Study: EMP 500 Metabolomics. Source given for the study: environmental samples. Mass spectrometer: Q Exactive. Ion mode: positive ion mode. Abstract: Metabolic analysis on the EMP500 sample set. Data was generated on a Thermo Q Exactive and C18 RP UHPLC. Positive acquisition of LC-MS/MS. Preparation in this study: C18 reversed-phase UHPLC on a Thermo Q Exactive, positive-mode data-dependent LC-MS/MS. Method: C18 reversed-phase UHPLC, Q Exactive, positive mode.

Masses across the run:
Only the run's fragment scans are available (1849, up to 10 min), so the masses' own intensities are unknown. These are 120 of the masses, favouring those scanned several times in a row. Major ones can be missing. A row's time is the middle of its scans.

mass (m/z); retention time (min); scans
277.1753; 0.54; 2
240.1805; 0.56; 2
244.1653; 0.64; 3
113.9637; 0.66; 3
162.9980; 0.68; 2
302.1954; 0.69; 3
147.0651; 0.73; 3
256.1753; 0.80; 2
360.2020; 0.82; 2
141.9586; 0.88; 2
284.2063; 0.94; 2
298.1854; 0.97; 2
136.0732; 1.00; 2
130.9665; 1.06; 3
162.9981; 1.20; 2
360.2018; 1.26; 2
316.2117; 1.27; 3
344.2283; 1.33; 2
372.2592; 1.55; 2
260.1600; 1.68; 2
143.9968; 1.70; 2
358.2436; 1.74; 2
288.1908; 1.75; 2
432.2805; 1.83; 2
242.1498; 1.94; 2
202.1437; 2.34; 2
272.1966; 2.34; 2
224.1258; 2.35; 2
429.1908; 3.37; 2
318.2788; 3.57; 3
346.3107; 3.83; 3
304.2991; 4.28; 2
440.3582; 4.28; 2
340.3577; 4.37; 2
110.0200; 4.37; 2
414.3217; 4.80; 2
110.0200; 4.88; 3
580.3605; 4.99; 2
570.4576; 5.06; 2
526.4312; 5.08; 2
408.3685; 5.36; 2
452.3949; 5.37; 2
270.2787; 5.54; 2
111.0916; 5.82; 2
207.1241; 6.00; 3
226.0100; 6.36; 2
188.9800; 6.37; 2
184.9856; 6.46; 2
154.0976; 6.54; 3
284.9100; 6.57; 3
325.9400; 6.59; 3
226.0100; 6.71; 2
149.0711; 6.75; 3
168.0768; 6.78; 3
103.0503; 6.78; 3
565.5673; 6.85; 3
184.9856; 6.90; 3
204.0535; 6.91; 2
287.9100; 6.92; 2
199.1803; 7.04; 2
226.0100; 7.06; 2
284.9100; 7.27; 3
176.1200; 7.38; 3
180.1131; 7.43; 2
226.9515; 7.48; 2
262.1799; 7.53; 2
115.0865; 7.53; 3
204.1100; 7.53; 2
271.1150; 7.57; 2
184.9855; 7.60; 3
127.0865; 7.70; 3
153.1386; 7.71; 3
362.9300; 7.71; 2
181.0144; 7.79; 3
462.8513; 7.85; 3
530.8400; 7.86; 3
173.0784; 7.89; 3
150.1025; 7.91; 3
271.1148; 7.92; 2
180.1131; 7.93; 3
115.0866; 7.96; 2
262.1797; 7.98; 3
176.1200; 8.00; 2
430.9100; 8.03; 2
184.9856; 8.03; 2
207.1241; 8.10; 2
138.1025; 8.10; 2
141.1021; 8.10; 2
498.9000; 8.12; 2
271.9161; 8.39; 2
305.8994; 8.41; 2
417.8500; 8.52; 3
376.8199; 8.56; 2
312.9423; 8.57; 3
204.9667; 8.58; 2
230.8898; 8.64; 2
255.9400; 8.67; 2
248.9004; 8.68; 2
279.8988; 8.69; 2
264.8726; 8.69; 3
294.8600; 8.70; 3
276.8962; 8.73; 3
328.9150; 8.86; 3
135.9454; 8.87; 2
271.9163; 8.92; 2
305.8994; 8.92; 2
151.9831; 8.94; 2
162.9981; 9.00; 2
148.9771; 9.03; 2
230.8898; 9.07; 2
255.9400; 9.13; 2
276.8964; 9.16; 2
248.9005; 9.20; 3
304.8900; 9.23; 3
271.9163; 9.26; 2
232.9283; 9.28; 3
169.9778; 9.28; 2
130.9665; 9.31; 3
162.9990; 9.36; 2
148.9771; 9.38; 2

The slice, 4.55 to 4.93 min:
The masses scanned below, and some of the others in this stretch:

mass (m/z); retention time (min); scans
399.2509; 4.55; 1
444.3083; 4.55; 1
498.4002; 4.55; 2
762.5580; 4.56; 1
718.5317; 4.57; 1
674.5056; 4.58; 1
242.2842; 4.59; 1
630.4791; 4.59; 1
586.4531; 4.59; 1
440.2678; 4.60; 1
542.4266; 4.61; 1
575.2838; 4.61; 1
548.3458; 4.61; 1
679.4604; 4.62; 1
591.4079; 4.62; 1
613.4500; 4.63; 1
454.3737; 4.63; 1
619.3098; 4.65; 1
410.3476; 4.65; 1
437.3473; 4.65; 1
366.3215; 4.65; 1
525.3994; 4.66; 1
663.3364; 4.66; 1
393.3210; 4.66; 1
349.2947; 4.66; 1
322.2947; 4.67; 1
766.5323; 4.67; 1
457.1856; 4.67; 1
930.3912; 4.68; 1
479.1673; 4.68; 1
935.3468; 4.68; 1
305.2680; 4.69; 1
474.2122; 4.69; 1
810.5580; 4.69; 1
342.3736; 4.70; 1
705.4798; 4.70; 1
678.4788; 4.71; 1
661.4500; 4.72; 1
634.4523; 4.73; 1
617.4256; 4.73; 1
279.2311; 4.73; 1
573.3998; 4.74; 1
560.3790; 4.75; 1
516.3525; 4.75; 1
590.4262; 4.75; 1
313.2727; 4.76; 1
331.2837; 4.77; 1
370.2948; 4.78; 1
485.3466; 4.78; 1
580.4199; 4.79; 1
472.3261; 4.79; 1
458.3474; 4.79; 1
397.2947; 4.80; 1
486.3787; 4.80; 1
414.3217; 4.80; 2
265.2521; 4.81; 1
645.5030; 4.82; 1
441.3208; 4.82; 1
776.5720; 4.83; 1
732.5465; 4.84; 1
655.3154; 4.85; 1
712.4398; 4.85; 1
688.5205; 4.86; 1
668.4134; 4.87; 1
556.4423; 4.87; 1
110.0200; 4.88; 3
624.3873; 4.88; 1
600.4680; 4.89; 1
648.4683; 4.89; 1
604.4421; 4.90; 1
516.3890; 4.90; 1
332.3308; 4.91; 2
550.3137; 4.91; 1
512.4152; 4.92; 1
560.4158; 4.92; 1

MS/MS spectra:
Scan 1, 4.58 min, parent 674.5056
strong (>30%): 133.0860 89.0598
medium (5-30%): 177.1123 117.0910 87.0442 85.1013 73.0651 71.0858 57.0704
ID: [M+NH4]+ of C33H68O12; a weak lead is CCCCCCCCCCCOCCOCCOCCOCCOCCOCCOCCOCCOCCOCCOCCO or something close to it. (p = 0.60). Likely class: Organooxygen compounds.
Fragment ions:
  57.0704: C4H9+
  71.0858: C5H11+
  73.0651: C4H9O+
  85.1013: C6H13+
  87.0442: C4H7O2+
  89.0598: C4H9O2+
  117.0910: C6H13O2+
  133.0860: C6H13O3+
  177.1123: C8H17O4+

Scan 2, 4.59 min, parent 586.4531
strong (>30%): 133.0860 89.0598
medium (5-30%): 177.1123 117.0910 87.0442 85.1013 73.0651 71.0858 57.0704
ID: [M+NH4]+ of C29H60O10; a weak lead is CCCCCCCCCCCOCCOCCOCCOCCOCCOCCOCCOCCOCCO or something close to it. (p = 0.62). Likely class: Organooxygen compounds.
Fragment ions:
  57.0704: C4H9+
  71.0858: C5H11+
  73.0651: C4H9O+
  85.1013: C6H13+
  87.0442: C4H7O2+
  89.0598: C4H9O2+
  117.0910: C6H13O2+
  133.0860: C6H13O3+
  177.1123: C8H17O4+

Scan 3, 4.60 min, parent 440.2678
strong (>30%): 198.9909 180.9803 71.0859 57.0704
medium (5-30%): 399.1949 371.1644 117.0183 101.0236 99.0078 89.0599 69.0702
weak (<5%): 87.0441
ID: Level 2: Docusate | C20H38O7S | [M+NH4]+ | CCCCC(CC)COC(=O)CC(C(=O)OCC(CC)CCCC)S(=O)(=O)O. (Fatty Acyls).
Fragment ions:
  57.0704: C4H9+ from *CCCC
  71.0859: C5H11+
  99.0078: C4H3O3+
  101.0236: C4H5O3+
  117.0183: C4H5O4+
  180.9803: C4H5O6S+
  198.9909: C4H7O7S+

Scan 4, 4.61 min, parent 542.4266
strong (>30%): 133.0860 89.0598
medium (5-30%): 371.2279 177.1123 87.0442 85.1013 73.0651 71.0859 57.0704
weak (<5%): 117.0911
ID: [M+NH4]+ of C27H56O9; a weak lead is CCCCCCCCCCCOCCOCCOCCOCCOCCOCCOCCOCCO or something close to it. (p = 0.61). Likely class: Organooxygen compounds.
Fragment ions:
  57.0704: C4H9+
  71.0859: C5H11+
  73.0651: C4H9O+
  85.1013: C6H13+
  87.0442: C4H7O2+
  89.0598: C4H9O2+
  117.0911: C6H13O2+
  133.0860: C6H13O3+
  177.1123: C8H17O4+
  371.2279: C16H35O9+

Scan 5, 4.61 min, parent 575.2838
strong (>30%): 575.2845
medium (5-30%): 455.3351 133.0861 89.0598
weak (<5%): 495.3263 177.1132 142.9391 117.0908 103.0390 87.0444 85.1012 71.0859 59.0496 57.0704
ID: Precursor loses SO3 to 495.3263. By mass alone: 133.0861 C6H13O3+, 103.0390 C4H7O3+, 89.0598 C4H9O2+, 87.0444 C4H7O2+, 85.1012 C6H13+, 71.0859 C5H11+, 59.0496 C3H7O+, 57.0704 C4H9+.

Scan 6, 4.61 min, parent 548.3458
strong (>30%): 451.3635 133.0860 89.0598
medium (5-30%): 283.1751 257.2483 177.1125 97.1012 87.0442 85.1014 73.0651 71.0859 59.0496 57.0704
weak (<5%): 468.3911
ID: [M+NH4]+ of C24H50O10S; a weak lead is CCCCCCCCCCCCOCCOCCOCCOCCOCCOCCOS(=O)(=O)O or something close to it. (p = 0.58). Likely class: Organic sulfuric acids and derivatives.
Fragment ions:
  57.0704: C4H9+
  59.0496: C3H7O+
  71.0859: C5H11+
  73.0651: C4H9O+
  85.1014: C6H13+
  87.0442: C4H7O2+
  89.0598: C4H9O2+
  97.1012: C7H13+
  133.0860: C6H13O3+
  177.1125: C8H17O4+
  257.2483: C16H33O2+
  283.1751: C12H27O7+
  451.3635: C24H51O7+ (H3NO3S lost)

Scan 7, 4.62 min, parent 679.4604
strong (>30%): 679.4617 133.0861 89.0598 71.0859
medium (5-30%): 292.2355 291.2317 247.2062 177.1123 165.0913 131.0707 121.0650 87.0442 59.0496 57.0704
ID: Elutes with scan 1, and together they fit one molecule, C33H68O12, as [M+NH4]+ there and [M+Na]+ here. [M+Na]+ of C33H68O12; a weak lead is CCCCCCCCCCCOCCOCCOCCOCCOCCOCCOCCOCCOCCOCCOCCO or something close to it. (p = 0.55). Likely class: Organooxygen compounds. This ion alone may not settle the call.
Fragment ions:
  57.0704: C4H9+
  59.0496: C3H7O+
  71.0859: C5H11+
  87.0442: C4H7O2+
  89.0598: C4H9O2+
  121.0650: C8H9O+
  131.0707: C6H11O3+
  133.0861: C6H13O3+
  165.0913: C10H13O2+
  177.1123: C8H17O4+
  247.2062: C17H27O+
  291.2317: C19H31O2+
  679.4617: precursor

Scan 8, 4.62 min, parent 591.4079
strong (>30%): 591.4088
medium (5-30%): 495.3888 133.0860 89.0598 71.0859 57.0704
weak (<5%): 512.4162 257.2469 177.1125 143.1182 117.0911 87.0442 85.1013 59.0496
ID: Appears at about the same time as scan 2, and the two masses fit one molecule, C29H60O10, as [M+NH4]+ there and [M+Na]+ here. [M+Na]+ of C29H60O10; a weak lead is CCCCCCCCCCCOCCOCCOCCOCCOCCOCCOCCOCCOCCO or something close to it. (p = 0.56). Likely class: Organooxygen compounds. This ion alone may not settle the call.
Fragment ions:
  57.0704: C4H9+
  59.0496: C3H7O+
  71.0859: C5H11+
  85.1013: C6H13+
  87.0442: C4H7O2+
  89.0598: C4H9O2+
  117.0911: C6H13O2+
  133.0860: C6H13O3+
  177.1125: C8H17O4+
  257.2469: C16H33O2+
  495.3888: C26H55O8+ (C3H5NaO2 lost)
  591.4088: precursor

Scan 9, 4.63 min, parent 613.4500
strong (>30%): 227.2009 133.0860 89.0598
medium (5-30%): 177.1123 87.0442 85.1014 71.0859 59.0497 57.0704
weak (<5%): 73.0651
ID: [M+H]+ of C31H64O11; a weak lead is CCCCCCCCCCCOCCOCCOCCOCCOCCOCCOCCOCCOCCOCCO or something close to it. (p = 0.55).
Fragment ions:
  57.0704: C4H9+
  59.0497: C3H7O+
  71.0859: C5H11+
  73.0651: C4H9O+
  85.1014: C6H13+
  87.0442: C4H7O2+
  89.0598: C4H9O2+
  133.0860: C6H13O3+
  177.1123: C8H17O4+
  227.2009: C14H27O2+

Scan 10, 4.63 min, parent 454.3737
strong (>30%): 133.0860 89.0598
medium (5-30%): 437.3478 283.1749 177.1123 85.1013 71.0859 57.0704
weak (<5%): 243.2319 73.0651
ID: [M+NH4]+ of C23H48O7; a weak lead is CCCCCCCCCCCOCCOCCOCCOCCOCCOCCO or something close to it. (p = 0.67). Likely class: Organooxygen compounds.
Fragment ions:
  57.0704: C4H9+
  71.0859: C5H11+
  73.0651: C4H9O+
  85.1013: C6H13+
  89.0598: C4H9O2+
  133.0860: C6H13O3+
  177.1123: C8H17O4+
  243.2319: C15H31O2+
  283.1749: C12H27O7+
  437.3478: C23H49O7+ (NH3 lost)

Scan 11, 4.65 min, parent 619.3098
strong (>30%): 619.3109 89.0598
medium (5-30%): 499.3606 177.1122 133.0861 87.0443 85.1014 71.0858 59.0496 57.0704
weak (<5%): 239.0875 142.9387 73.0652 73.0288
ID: By mass alone: 133.0861 C6H13O3+, 89.0598 C4H9O2+, 87.0443 C4H7O2+, 85.1014 C6H13+, 73.0652 C4H9O+, 73.0288 C3H5O2+, 71.0858 C5H11+, 59.0496 C3H7O+, 57.0704 C4H9+.

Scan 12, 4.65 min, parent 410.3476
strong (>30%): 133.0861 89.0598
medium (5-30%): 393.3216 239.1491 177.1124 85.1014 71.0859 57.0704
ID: [M+NH4]+ of C21H44O6; a weak lead is 2-[2-[2-[2-(2-undecoxyethoxy)ethoxy]ethoxy]ethoxy]ethanol, CCCCCCCCCCCOCCOCCOCCOCCOCCO or something close to it. (p = 0.57). Likely class: Organooxygen compounds.
Fragment ions:
  57.0704: C4H9+
  71.0859: C5H11+
  85.1014: C6H13+
  239.1491: C10H23O6+
  393.3216: C21H45O6+ (NH3 lost)

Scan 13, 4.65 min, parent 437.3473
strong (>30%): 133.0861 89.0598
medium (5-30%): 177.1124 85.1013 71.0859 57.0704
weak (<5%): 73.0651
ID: Elutes with scan 10, and together they fit one molecule, C23H48O7, as [M+NH4]+ there and [M+H]+ here. [M+H]+ of C23H48O7; a weak lead is CCCCCCCCCCCOCCOCCOCCOCCOCCOCCO or something close to it. (p = 0.60). Likely class: Organooxygen compounds.
Fragment ions:
  57.0704: C4H9+
  71.0859: C5H11+
  73.0651: C4H9O+
  85.1013: C6H13+
  89.0598: C4H9O2+
  133.0861: C6H13O3+
  177.1124: C8H17O4+

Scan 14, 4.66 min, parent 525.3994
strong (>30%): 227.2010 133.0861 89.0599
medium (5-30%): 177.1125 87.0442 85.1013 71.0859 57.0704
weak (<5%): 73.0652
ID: Elutes with scan 4, and together they fit one molecule, C27H56O9, as [M+NH4]+ there and [M+H]+ here. So this ion is probably C27H57O9+.
Fragment ions:
  57.0704: C4H9+
  71.0859: C5H11+
  73.0652: C4H9O+
  85.1013: C6H13+
  87.0442: C4H7O2+
  89.0599: C4H9O2+
  133.0861: C6H13O3+
  177.1125: C8H17O4+
  227.2010: C14H27O2+

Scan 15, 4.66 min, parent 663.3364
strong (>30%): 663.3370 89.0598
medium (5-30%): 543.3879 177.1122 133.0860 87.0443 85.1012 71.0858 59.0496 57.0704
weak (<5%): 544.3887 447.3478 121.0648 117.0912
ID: Tentative formulas, best first: C35H51O12+ 0.58. If right, neutral C35H50O12, [M+H]+. Under C35H51O12+: peaks explained: 447.3478 C28H47O4+, 177.1122 C8H17O4+, 133.0860 C6H13O3+, 121.0648 C8H9O+, 117.0912 C6H13O2+, 89.0598 C4H9O2+, 87.0443 C4H7O2+, 85.1012 C6H13+, 71.0858 C5H11+, 59.0496 C3H7O+, 57.0704 C4H9+.

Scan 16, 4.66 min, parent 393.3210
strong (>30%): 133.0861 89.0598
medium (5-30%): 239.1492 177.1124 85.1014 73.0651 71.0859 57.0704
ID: Appears at about the same time as scan 12, and the two masses fit one molecule, C21H44O6, as [M+NH4]+ there and [M+H]+ here. That would make the ion C21H45O6+.
Fragment ions:
  57.0704: C4H9+
  71.0859: C5H11+
  73.0651: C4H9O+
  85.1014: C6H13+
  239.1492: C10H23O6+

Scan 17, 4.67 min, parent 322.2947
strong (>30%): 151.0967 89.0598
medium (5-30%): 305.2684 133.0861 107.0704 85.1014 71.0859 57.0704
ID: Likely 2-[2-(2-undecoxyethoxy)ethoxy]ethanol, CCCCCCCCCCCOCCOCCOCCO or a close isomer (C17H36O4, [M+NH4]+). (p = 0.72). Likely class: Organooxygen compounds.
Fragment ions:
  57.0704: C4H9+
  71.0859: C5H11+
  85.1014: C6H13+
  107.0704: C4H11O3+
  151.0967: C6H15O4+
  305.2684: C17H37O4+ (NH3 lost)

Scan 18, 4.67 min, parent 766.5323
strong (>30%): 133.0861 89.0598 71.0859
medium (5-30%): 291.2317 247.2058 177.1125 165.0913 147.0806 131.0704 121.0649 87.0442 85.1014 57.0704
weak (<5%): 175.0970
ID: [M+NH4]+ of C39H72O13; a weak lead is CCCCCCCCCc1ccc(OCCOCCOCCOCCOCCOCCOCCOCCOCCOCCOCCOCCO)cc1 or something close to it. (p = 0.52).
Fragment ions:
  57.0704: C4H9+
  71.0859: C5H11+
  85.1014: C6H13+
  87.0442: C4H7O2+
  89.0598: C4H9O2+
  121.0649: C8H9O+
  131.0704: C6H11O3+
  133.0861: C6H13O3+
  147.0806: C10H11O+
  165.0913: C10H13O2+
  175.0970: C8H15O4+
  177.1125: C8H17O4+
  247.2058: C17H27O+
  291.2317: C19H31O2+
Candidates for C39H72O13 [M+NH4]+, with the chance of each:
  CCCCCCCCCc1ccc(OCCOCCOCCOCCOCCOCCOCCOCCOCCOCCOCCOCCO)cc1 33%
  CCCCCCC(C)(C)c1ccc(OCCOCCOCCOCCOCCOCCOCCOCCOCCOCCOCCOCCO)cc1 4%
  something else 63%

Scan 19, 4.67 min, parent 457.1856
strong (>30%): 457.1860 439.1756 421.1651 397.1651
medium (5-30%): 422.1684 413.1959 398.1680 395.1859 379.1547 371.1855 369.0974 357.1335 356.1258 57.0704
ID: [M+H]+, C25H28O8, CCCCCc1c2c(cc(O)c1C(=O)O)OC(=O)c1c(cc(OC)cc1C(=O)CCCC)O2, Lobaric Acid [level 2].
Fragment ions:
  57.0704: C4H9+ from *CCCC
  357.1335: C20H21O6+
  369.0974: C20H17O7+ (C5H12O lost)
  371.1855: C22H27O5+ (C3H2O3 lost)
  379.1547: C23H23O5+ (C2H6O3 lost)
  395.1859: C24H27O5+ (CH2O3 lost)
  397.1651: C23H25O6+ (C2H4O2 lost)
  413.1959: C24H29O6+ (CO2 lost)
  421.1651: C25H25O6+ (2 H2O lost)
  439.1756: C25H27O7+ (H2O lost)
  457.1860: precursor

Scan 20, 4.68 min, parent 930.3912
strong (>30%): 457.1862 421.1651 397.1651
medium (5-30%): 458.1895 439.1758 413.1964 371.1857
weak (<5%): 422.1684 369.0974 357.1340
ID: Elutes with scan 19, and together they fit one molecule, C25H28O8, as [M+H]+ there and [2M+NH4]+ here. That would make the ion C50H60NO16+.
Fragment ions:
  357.1340: C20H21O6+
  369.0974: C20H17O7+
  371.1857: C22H27O5+
  397.1651: C23H25O6+
  413.1964: C24H29O6+
  421.1651: C25H25O6+
  439.1758: C25H27O7+
  457.1862: C25H29O8+

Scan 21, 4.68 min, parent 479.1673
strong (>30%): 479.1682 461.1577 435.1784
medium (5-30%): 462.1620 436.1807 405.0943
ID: Comes out with scan 19, and together they fit one molecule, C25H28O8, as [M+H]+ there and [M+Na]+ here. Likely Lobaric Acid, CCCCCc1c2c(cc(O)c1C(=O)O)OC(=O)c1c(cc(OC)cc1C(=O)CCCC)O2 or a close isomer (C25H28O8, [M+Na]+). (p = 0.70).
Fragment ions:
  405.0943: C21H18NaO7+ (C4H10O lost)
  435.1784: C24H28NaO6+ (CO2 lost)
  461.1577: C25H26NaO7+ (H2O lost)
  479.1682: precursor
Candidates for C25H28O8 [M+Na]+, with the chance of each:
  Lobaric Acid, CCCCCc1c2c(cc(O)c1C(=O)O)OC(=O)c1c(cc(OC)cc1C(=O)CCCC)O2 43%
  CCCCCc1c2c(cc(O)c1C(=O)O)OC(=O)c1c(CC(=O)CCC)cc(OC)cc1O2 10%
  something else 47%

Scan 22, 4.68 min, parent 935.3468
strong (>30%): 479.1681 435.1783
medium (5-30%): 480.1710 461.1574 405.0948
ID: Appears at about the same time as scan 19, and the two masses fit one molecule, C25H28O8, as [M+H]+ there and [2M+Na]+ here. So this ion is probably C50H56NaO16+.
Fragment ions:
  405.0948: C21H18NaO7+

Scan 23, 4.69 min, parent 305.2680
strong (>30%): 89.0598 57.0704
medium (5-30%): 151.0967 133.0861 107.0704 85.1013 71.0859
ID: Elutes with scan 17, and together they fit one molecule, C17H36O4, as [M+NH4]+ there and [M+H]+ here. Likely 2-[2-(2-undecoxyethoxy)ethoxy]ethanol, CCCCCCCCCCCOCCOCCOCCO or a close isomer (C17H36O4, [M+H]+). (p = 0.71). Likely class: Organooxygen compounds.
Fragment ions:
  57.0704: C4H9+
  71.0859: C5H11+
  85.1013: C6H13+
  107.0704: C4H11O3+
  151.0967: C6H15O4+

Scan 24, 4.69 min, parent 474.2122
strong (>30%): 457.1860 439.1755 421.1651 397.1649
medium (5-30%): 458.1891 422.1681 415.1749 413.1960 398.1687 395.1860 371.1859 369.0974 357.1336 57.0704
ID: Elutes with scan 19, and the two masses fit one molecule, C25H28O8, as [M+H]+ there and [M+NH4]+ here. [M+NH4]+, C25H28O8, CCCCCc1c2c(cc(O)c1C(=O)O)OC(=O)c1c(cc(OC)cc1C(=O)CCCC)O2, Lobaric Acid [level 2].
Fragment ions:
  57.0704: C4H9+ from *CCCC
  357.1336: C20H21O6+
  371.1859: C22H27O5+
  395.1860: C24H27O5+ (CH5NO3 lost)
  397.1649: C23H25O6+ (C2H7NO2 lost)
  413.1960: C24H29O6+ (CH3NO2 lost)
  415.1749: C23H27O7+ (C2H5NO lost)
  421.1651: C25H25O6+ (2 H2O + NH3 lost)
  439.1755: C25H27O7+ (H2O + NH3 lost)
  457.1860: C25H29O8+ (NH3 lost)

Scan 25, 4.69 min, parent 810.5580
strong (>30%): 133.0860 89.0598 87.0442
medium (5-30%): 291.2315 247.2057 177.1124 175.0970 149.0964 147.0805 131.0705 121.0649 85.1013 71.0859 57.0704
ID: [M+NH4]+ of C41H76O14; a weak lead is CCCCCCCCCc1ccc(OCCOCCOCCOCCOCCOCCOCCOCCOCCOCCOCCOCCOCCO)cc1 or something close to it. (p = 0.52).
Fragment ions:
  57.0704: C4H9+
  71.0859: C5H11+
  85.1013: C6H13+
  87.0442: C4H7O2+
  89.0598: C4H9O2+
  121.0649: C8H9O+
  131.0705: C6H11O3+
  133.0860: C6H13O3+
  147.0805: C10H11O+
  149.0964: C10H13O+
  175.0970: C8H15O4+
  177.1124: C8H17O4+
  247.2057: C17H27O+
  291.2315: C19H31O2+
Candidates for C41H76O14 [M+NH4]+, with the chance of each:
  CCCCCCCCCc1ccc(OCCOCCOCCOCCOCCOCCOCCOCCOCCOCCOCCOCCOCCO)cc1 23%
  CCCCCCC(C)(C)c1ccc(OCCOCCOCCOCCOCCOCCOCCOCCOCCOCCOCCOCCOCCO)cc1 5%
  CCC(C)CCC(CC)c1ccc(OCCOCCOCCOCCOCCOCCOCCOCCOCCOCCOCCOCCOCCO)cc1 5%
  CCCCCC(C)(CC)c1ccc(OCCOCCOCCOCCOCCOCCOCCOCCOCCOCCOCCOCCOCCO)cc1 3%
  something else 64%

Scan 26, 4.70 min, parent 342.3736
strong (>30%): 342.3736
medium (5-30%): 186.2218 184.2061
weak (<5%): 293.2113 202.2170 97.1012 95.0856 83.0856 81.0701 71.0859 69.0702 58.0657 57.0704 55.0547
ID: Tentative composition C22H48NO+. (p = 0.79).
Fragment ions:
  55.0547: C4H7+
  57.0704: C4H9+
  58.0657: C3H8N+
  69.0702: C5H9+
  71.0859: C5H11+
  81.0701: C6H9+
  83.0856: C6H11+
  95.0856: C7H11+
  97.1012: C7H13+
  184.2061: C12H26N+
  186.2218: C12H28N+
  202.2170: C12H28NO+
  342.3736: precursor
Candidates for C22H48NO [M]+, with the chance of each:
  decyl-(2-hydroxydecyl)-dimethylazanium, CCCCCCCCCC[N+](C)(C)CC(O)CCCCCCCC 16%
  something else 84%

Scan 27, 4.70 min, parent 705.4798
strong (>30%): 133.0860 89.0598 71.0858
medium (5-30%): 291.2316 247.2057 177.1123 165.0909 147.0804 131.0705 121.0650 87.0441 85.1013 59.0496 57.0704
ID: [M+H]+ of C37H68O12; a weak lead is CCCCCCCCCc1ccc(OCCOCCOCCOCCOCCOCCOCCOCCOCCOCCOCCO)cc1 or something close to it. (p = 0.52). Likely class: Phenol ethers.
Fragment ions:
  57.0704: C4H9+
  59.0496: C3H7O+
  71.0858: C5H11+
  85.1013: C6H13+
  87.0441: C4H7O2+
  89.0598: C4H9O2+
  121.0650: C8H9O+
  131.0705: C6H11O3+
  133.0860: C6H13O3+
  147.0804: C10H11O+
  165.0909: C10H13O2+
  177.1123: C8H17O4+
  247.2057: C17H27O+
  291.2316: C19H31O2+
Candidates for C37H68O12 [M+H]+, with the chance of each:
  CCCCCCCCCc1ccc(OCCOCCOCCOCCOCCOCCOCCOCCOCCOCCOCCO)cc1 38%
  CCCCCCC(C)(C)c1ccc(OCCOCCOCCOCCOCCOCCOCCOCCOCCOCCOCCO)cc1 4%
  CCC(C)CCC(CC)c1ccc(OCCOCCOCCOCCOCCOCCOCCOCCOCCOCCOCCO)cc1 3%
  something else 55%

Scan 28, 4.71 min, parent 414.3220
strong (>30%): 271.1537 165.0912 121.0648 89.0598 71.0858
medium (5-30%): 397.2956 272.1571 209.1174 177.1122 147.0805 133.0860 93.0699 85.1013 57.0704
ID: [M+NH4]+ of C23H40O5; a weak lead is nonoxynol 4, CCCCCCCCCc1ccc(OCCOCCOCCOCCO)cc1 or something close to it. (p = 0.51).
Fragment ions:
  57.0704: C4H9+
  71.0858: C5H11+
  85.1013: C6H13+
  93.0699: C7H9+
  121.0648: C8H9O+
  147.0805: C10H11O+
  165.0912: C10H13O2+
  209.1174: C12H17O3+
  271.1537: C14H23O5+
  397.2956: C23H41O5+ (NH3 lost)

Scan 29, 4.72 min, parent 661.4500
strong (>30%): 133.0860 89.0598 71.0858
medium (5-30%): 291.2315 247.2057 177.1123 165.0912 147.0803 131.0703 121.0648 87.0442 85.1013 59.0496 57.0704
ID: [M+H]+ of C35H64O11; a weak lead is CCCCCCCCCc1ccc(OCCOCCOCCOCCOCCOCCOCCOCCOCCOCCO)cc1 or something close to it. (p = 0.52).
Fragment ions:
  57.0704: C4H9+
  59.0496: C3H7O+
  71.0858: C5H11+
  85.1013: C6H13+
  87.0442: C4H7O2+
  89.0598: C4H9O2+
  121.0648: C8H9O+
  131.0703: C6H11O3+
  133.0860: C6H13O3+
  147.0803: C10H11O+
  165.0912: C10H13O2+
  177.1123: C8H17O4+
  247.2057: C17H27O+
  291.2315: C19H31O2+
Candidates for C35H64O11 [M+H]+, with the chance of each:
  CCCCCCCCCc1ccc(OCCOCCOCCOCCOCCOCCOCCOCCOCCOCCO)cc1 33%
  CC(C)CC(C)CC(C)c1ccc(OCCOCCOCCOCCOCCOCCOCCOCCOCCOCCO)cc1 8%
  CC(C)C(C)CC(C)(C)c1ccc(OCCOCCOCCOCCOCCOCCOCCOCCOCCOCCO)cc1 6%
  CCCCCCC(C)(C)c1ccc(OCCOCCOCCOCCOCCOCCOCCOCCOCCOCCO)cc1 4%
  CCCCCCCCCc1ccccc1OCCOCCOCCOCCOCCOCCOCCOCCOCCOCCO 3%
  something else 46%

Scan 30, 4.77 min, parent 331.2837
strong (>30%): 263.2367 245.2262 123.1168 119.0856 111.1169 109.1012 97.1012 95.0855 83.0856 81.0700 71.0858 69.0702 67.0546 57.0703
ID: Level 3: related to the [M+CH3OH+H]+ ion of Nephromopsic acid, CCCCCCCCCCCCCC1OC(=O)C(C)C1C(=O)O, with -CO (-27.9949 Da). So [M+CH3OH+H]+ of C18H34O3. The link is tentative.
Fragment ions:
  57.0703: C4H9+
  67.0546: C5H7+
  69.0702: C5H9+
  71.0858: C5H11+
  81.0700: C6H9+
  83.0856: C6H11+
  95.0855: C7H11+
  97.1012: C7H13+
  109.1012: C8H13+
  111.1169: C8H15+
  119.0856: C9H11+
  123.1168: C9H15+
  245.2262: C18H29+
  263.2367: C18H31O+

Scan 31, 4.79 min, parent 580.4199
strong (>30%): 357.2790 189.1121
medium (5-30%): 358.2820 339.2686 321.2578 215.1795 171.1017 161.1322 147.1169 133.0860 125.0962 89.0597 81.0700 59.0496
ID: C33H58NO7+; most likely C33H54O7 as [M+NH4]+. No structure assigned. (p = 0.97). Likely class: Steroids and steroid derivatives.
Fragment ions:
  59.0496: C3H7O+
  81.0700: C6H9+
  125.0962: C8H13O+
  147.1169: C11H15+
  161.1322: C12H17+
  171.1017: C9H15O3+
  189.1121: C9H17O4+
  215.1795: C16H23+
  357.2790: C24H37O2+

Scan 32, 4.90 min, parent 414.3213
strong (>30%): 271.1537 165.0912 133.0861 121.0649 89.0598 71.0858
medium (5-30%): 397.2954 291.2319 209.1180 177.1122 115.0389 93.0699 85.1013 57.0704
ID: [M+NH4]+ of C23H40O5; a weak lead is nonoxynol 4, CCCCCCCCCc1ccc(OCCOCCOCCOCCO)cc1 or something close to it. (p = 0.51).
Fragment ions:
  57.0704: C4H9+
  71.0858: C5H11+
  85.1013: C6H13+
  93.0699: C7H9+
  115.0389: C5H7O3+
  121.0649: C8H9O+
  165.0912: C10H13O2+
  209.1180: C12H17O3+
  271.1537: C14H23O5+
  397.2954: C23H41O5+ (NH3 lost)

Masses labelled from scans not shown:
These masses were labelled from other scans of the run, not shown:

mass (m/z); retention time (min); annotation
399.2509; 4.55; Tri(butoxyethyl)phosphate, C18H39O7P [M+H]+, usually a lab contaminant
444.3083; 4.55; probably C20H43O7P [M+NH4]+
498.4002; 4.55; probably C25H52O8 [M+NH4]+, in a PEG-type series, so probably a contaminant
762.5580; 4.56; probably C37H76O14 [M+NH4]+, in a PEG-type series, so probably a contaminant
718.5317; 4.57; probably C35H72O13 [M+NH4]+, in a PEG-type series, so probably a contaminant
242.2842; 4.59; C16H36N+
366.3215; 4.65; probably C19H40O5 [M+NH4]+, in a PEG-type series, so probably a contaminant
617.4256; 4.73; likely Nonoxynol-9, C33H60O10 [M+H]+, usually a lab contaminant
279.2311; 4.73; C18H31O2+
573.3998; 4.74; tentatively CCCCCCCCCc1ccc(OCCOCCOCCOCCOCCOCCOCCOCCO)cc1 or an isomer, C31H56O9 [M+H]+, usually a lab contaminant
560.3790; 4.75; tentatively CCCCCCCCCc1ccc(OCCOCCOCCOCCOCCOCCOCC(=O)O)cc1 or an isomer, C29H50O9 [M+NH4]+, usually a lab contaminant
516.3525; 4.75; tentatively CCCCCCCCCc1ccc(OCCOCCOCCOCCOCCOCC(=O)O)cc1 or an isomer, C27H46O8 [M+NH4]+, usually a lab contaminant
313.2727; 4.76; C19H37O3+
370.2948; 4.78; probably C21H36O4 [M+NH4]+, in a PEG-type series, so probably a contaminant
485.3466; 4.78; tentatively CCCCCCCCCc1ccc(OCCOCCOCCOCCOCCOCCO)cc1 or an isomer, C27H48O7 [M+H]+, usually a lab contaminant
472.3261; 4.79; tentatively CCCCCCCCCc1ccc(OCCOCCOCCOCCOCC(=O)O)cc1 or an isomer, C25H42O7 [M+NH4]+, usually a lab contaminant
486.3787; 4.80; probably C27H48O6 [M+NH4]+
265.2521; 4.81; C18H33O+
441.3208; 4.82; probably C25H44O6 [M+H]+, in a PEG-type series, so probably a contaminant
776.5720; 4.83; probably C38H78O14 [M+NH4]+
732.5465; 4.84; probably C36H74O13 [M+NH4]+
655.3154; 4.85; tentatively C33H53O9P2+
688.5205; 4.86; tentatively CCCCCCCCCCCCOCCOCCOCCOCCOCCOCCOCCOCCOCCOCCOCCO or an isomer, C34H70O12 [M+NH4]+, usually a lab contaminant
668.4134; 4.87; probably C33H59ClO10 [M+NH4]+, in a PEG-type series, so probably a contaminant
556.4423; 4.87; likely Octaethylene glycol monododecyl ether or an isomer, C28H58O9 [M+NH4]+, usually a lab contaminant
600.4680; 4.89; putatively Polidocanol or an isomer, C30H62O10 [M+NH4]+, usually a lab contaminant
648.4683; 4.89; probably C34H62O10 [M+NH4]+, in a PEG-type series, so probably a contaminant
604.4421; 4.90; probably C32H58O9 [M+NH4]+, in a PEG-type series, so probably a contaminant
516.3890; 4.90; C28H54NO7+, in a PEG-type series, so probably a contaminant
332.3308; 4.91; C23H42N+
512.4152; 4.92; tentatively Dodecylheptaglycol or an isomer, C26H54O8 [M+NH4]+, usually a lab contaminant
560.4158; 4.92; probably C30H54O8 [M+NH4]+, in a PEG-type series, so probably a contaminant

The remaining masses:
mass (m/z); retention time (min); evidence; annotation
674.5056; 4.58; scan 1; tentatively CCCCCCCCCCCOCCOCCOCCOCCOCCOCCOCCOCCOCCOCCOCCO or an isomer, C33H68O12 [M+NH4]+, usually a lab contaminant
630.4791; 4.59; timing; probably [M+NH4]+ of the molecule that gives 613.4500 (tentatively CCCCCCCCCCCOCCOCCOCCOCCOCCOCCOCCOCCOCCOCCO or an isomer), usually a lab contaminant
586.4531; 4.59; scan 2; tentatively CCCCCCCCCCCOCCOCCOCCOCCOCCOCCOCCOCCOCCO or an isomer, C29H60O10 [M+NH4]+, usually a lab contaminant
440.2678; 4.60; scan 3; putatively Docusate, C20H38O7S [M+NH4]+, usually a lab contaminant
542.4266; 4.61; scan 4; tentatively CCCCCCCCCCCOCCOCCOCCOCCOCCOCCOCCOCCO or an isomer, C27H56O9 [M+NH4]+, usually a lab contaminant
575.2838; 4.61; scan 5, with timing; probably [M+2Na-H]+ of the molecule that gives 548.3458 (tentatively CCCCCCCCCCCCOCCOCCOCCOCCOCCOCCOS(=O)(=O)O or an isomer), usually a lab contaminant
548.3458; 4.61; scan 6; tentatively CCCCCCCCCCCCOCCOCCOCCOCCOCCOCCOS(=O)(=O)O or an isomer, C24H50O10S [M+NH4]+, usually a lab contaminant
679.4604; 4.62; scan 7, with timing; probably [M+Na]+ of the molecule that gives 674.5056 (C33H68O12), usually a lab contaminant
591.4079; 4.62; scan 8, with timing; probably [M+Na]+ of the molecule that gives 586.4531 (tentatively CCCCCCCCCCCOCCOCCOCCOCCOCCOCCOCCOCCOCCO or an isomer), usually a lab contaminant
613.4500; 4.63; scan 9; tentatively CCCCCCCCCCCOCCOCCOCCOCCOCCOCCOCCOCCOCCOCCO or an isomer, C31H64O11 [M+H]+, usually a lab contaminant
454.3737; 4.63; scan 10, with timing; probably [M+NH4]+ of the molecule that gives 437.3473 (tentatively CCCCCCCCCCCOCCOCCOCCOCCOCCOCCO or an isomer), usually a lab contaminant
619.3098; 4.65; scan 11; unknown
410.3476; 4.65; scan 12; tentatively 2-[2-[2-[2-(2-undecoxyethoxy)ethoxy]ethoxy]ethoxy]ethanol or an isomer, C21H44O6 [M+NH4]+, usually a lab contaminant
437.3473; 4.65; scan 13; tentatively CCCCCCCCCCCOCCOCCOCCOCCOCCOCCO or an isomer, C23H48O7 [M+H]+, usually a lab contaminant
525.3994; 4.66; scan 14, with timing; probably [M+H]+ of the molecule that gives 542.4266 (tentatively CCCCCCCCCCCOCCOCCOCCOCCOCCOCCOCCOCCO or an isomer), usually a lab contaminant
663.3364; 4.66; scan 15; unknown
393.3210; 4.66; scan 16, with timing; probably [M+H]+ of the molecule that gives 410.3476 (C21H44O6), usually a lab contaminant
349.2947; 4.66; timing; probably [M+H]+ of the molecule that gives 366.3215 (C19H40O5), in a PEG-type series, so probably a contaminant
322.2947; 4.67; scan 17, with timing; probably [M+NH4]+ of the molecule that gives 305.2680 (likely 2-[2-(2-undecoxyethoxy)ethoxy]ethanol or an isomer), usually a lab contaminant
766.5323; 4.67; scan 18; tentatively CCCCCCCCCc1ccc(OCCOCCOCCOCCOCCOCCOCCOCCOCCOCCOCCOCCO)cc1 or an isomer, C39H72O13 [M+NH4]+, usually a lab contaminant
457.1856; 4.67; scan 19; putatively Lobaric Acid, C25H28O8 [M+H]+
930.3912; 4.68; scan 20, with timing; probably [2M+NH4]+ of the molecule that gives 457.1856 (putatively Lobaric Acid)
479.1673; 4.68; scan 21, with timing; probably [M+Na]+ of the molecule that gives 457.1856 (putatively Lobaric Acid)
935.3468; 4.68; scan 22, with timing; probably [2M+Na]+ of the molecule that gives 457.1856 (putatively Lobaric Acid)
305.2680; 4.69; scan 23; likely 2-[2-(2-undecoxyethoxy)ethoxy]ethanol or an isomer, C17H36O4 [M+H]+, usually a lab contaminant
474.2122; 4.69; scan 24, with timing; probably [M+NH4]+ of the molecule that gives 457.1856 (putatively Lobaric Acid)
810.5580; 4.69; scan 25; tentatively CCCCCCCCCc1ccc(OCCOCCOCCOCCOCCOCCOCCOCCOCCOCCOCCOCCOCCO)cc1 or an isomer, C41H76O14 [M+NH4]+, usually a lab contaminant
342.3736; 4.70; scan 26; tentatively C22H48NO+
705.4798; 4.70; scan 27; tentatively CCCCCCCCCc1ccc(OCCOCCOCCOCCOCCOCCOCCOCCOCCOCCOCCO)cc1 or an isomer, C37H68O12 [M+H]+, usually a lab contaminant
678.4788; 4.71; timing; probably [M+NH4]+ of the molecule that gives 661.4500 (C35H64O11), usually a lab contaminant
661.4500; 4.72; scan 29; tentatively CCCCCCCCCc1ccc(OCCOCCOCCOCCOCCOCCOCCOCCOCCOCCO)cc1 or an isomer, C35H64O11 [M+H]+, usually a lab contaminant
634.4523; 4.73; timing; probably [M+NH4]+ of the molecule that gives 617.4256 (likely Nonoxynol-9), usually a lab contaminant
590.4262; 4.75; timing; probably [M+NH4]+ of the molecule that gives 573.3998 (tentatively CCCCCCCCCc1ccc(OCCOCCOCCOCCOCCOCCOCCOCCO)cc1 or an isomer), usually a lab contaminant
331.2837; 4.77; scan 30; probably C18H34O3 [M+CH3OH+H]+
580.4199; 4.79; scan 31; probably C33H54O7 [M+NH4]+
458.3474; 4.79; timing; probably [M+NH4]+ of the molecule that gives 441.3208 (C25H44O6), in a PEG-type series, so probably a contaminant
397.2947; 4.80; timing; probably [M+H]+ of the molecule that gives 414.3217 (tentatively nonoxynol 4 or an isomer), usually a lab contaminant
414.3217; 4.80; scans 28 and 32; tentatively nonoxynol 4 or an isomer, C23H40O5 [M+NH4]+, usually a lab contaminant
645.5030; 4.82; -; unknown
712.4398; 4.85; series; likely a PEG-type polymer or detergent, in a series with steps of C2H4O
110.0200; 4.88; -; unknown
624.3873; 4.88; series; likely a PEG-type polymer or detergent, in a series with steps of C2H4O
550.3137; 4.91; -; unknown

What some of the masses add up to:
- At 4.58 min, 2 masses probably come from one molecule, tentatively CCCCCCCCCCCOCCOCCOCCOCCOCCOCCOCCOCCOCCOCCOCCO or an isomer (C33H68O12), usually a lab contaminant: 674.5056 [M+NH4]+ and 679.4604 [M+Na]+.
- At 4.59 min, 2 masses probably come from one molecule, tentatively CCCCCCCCCCCOCCOCCOCCOCCOCCOCCOCCOCCOCCO or an isomer (C29H60O10), usually a lab contaminant: 586.4531 [M+NH4]+ and 591.4079 [M+Na]+.
- At 4.61 min, 2 masses probably come from one molecule, tentatively CCCCCCCCCCCOCCOCCOCCOCCOCCOCCOCCOCCO or an isomer (C27H56O9), usually a lab contaminant: 542.4266 [M+NH4]+ and 525.3994 [M+H]+.
- At 4.61 min, 2 masses probably come from one molecule, tentatively CCCCCCCCCCCCOCCOCCOCCOCCOCCOCCOS(=O)(=O)O or an isomer (C24H50O10S), usually a lab contaminant: 548.3458 [M+NH4]+ and 575.2838 [M+2Na-H]+.
- At 4.63 min, 2 masses probably come from one molecule, tentatively CCCCCCCCCCCOCCOCCOCCOCCOCCOCCOCCOCCOCCOCCO or an isomer (C31H64O11), usually a lab contaminant: 613.4500 [M+H]+ and 630.4791 [M+NH4]+.
- At 4.65 min, 2 masses probably come from one molecule, tentatively 2-[2-[2-[2-(2-undecoxyethoxy)ethoxy]ethoxy]ethoxy]ethanol or an isomer (C21H44O6), usually a lab contaminant: 410.3476 [M+NH4]+ and 393.3210 [M+H]+.
- At 4.65 min, 2 masses probably come from one molecule, tentatively CCCCCCCCCCCOCCOCCOCCOCCOCCOCCO or an isomer (C23H48O7), usually a lab contaminant: 437.3473 [M+H]+ and 454.3737 [M+NH4]+.
- At 4.65 min, 2 masses probably come from one molecule, C19H40O5, in a PEG-type series, so probably a contaminant: 366.3215 [M+NH4]+ and 349.2947 [M+H]+.
- At 4.67 min, 5 masses probably come from one molecule, putatively Lobaric Acid (C25H28O8): 457.1856 [M+H]+, 479.1673 [M+Na]+, 474.2122 [M+NH4]+, 935.3468 [2M+Na]+ and 930.3912 [2M+NH4]+.
- At 4.69 min, 2 masses probably come from one molecule, likely 2-[2-(2-undecoxyethoxy)ethoxy]ethanol or an isomer (C17H36O4), usually a lab contaminant: 305.2680 [M+H]+ and 322.2947 [M+NH4]+.
- At 4.72 min, 2 masses probably come from one molecule, tentatively CCCCCCCCCc1ccc(OCCOCCOCCOCCOCCOCCOCCOCCOCCOCCO)cc1 or an isomer (C35H64O11), usually a lab contaminant: 661.4500 [M+H]+ and 678.4788 [M+NH4]+.
- At 4.73 min, 2 masses probably come from one molecule, likely Nonoxynol-9 (C33H60O10), usually a lab contaminant: 617.4256 [M+H]+ and 634.4523 [M+NH4]+.
- At 4.74 min, 2 masses probably come from one molecule, tentatively CCCCCCCCCc1ccc(OCCOCCOCCOCCOCCOCCOCCOCCO)cc1 or an isomer (C31H56O9), usually a lab contaminant: 573.3998 [M+H]+ and 590.4262 [M+NH4]+.
- At 4.80 min, 2 masses probably come from one molecule, tentatively nonoxynol 4 or an isomer (C23H40O5), usually a lab contaminant: 414.3217 [M+NH4]+ and 397.2947 [M+H]+.
- At 4.82 min, 2 masses probably come from one molecule, C25H44O6, in a PEG-type series, so probably a contaminant: 441.3208 [M+H]+ and 458.3474 [M+NH4]+.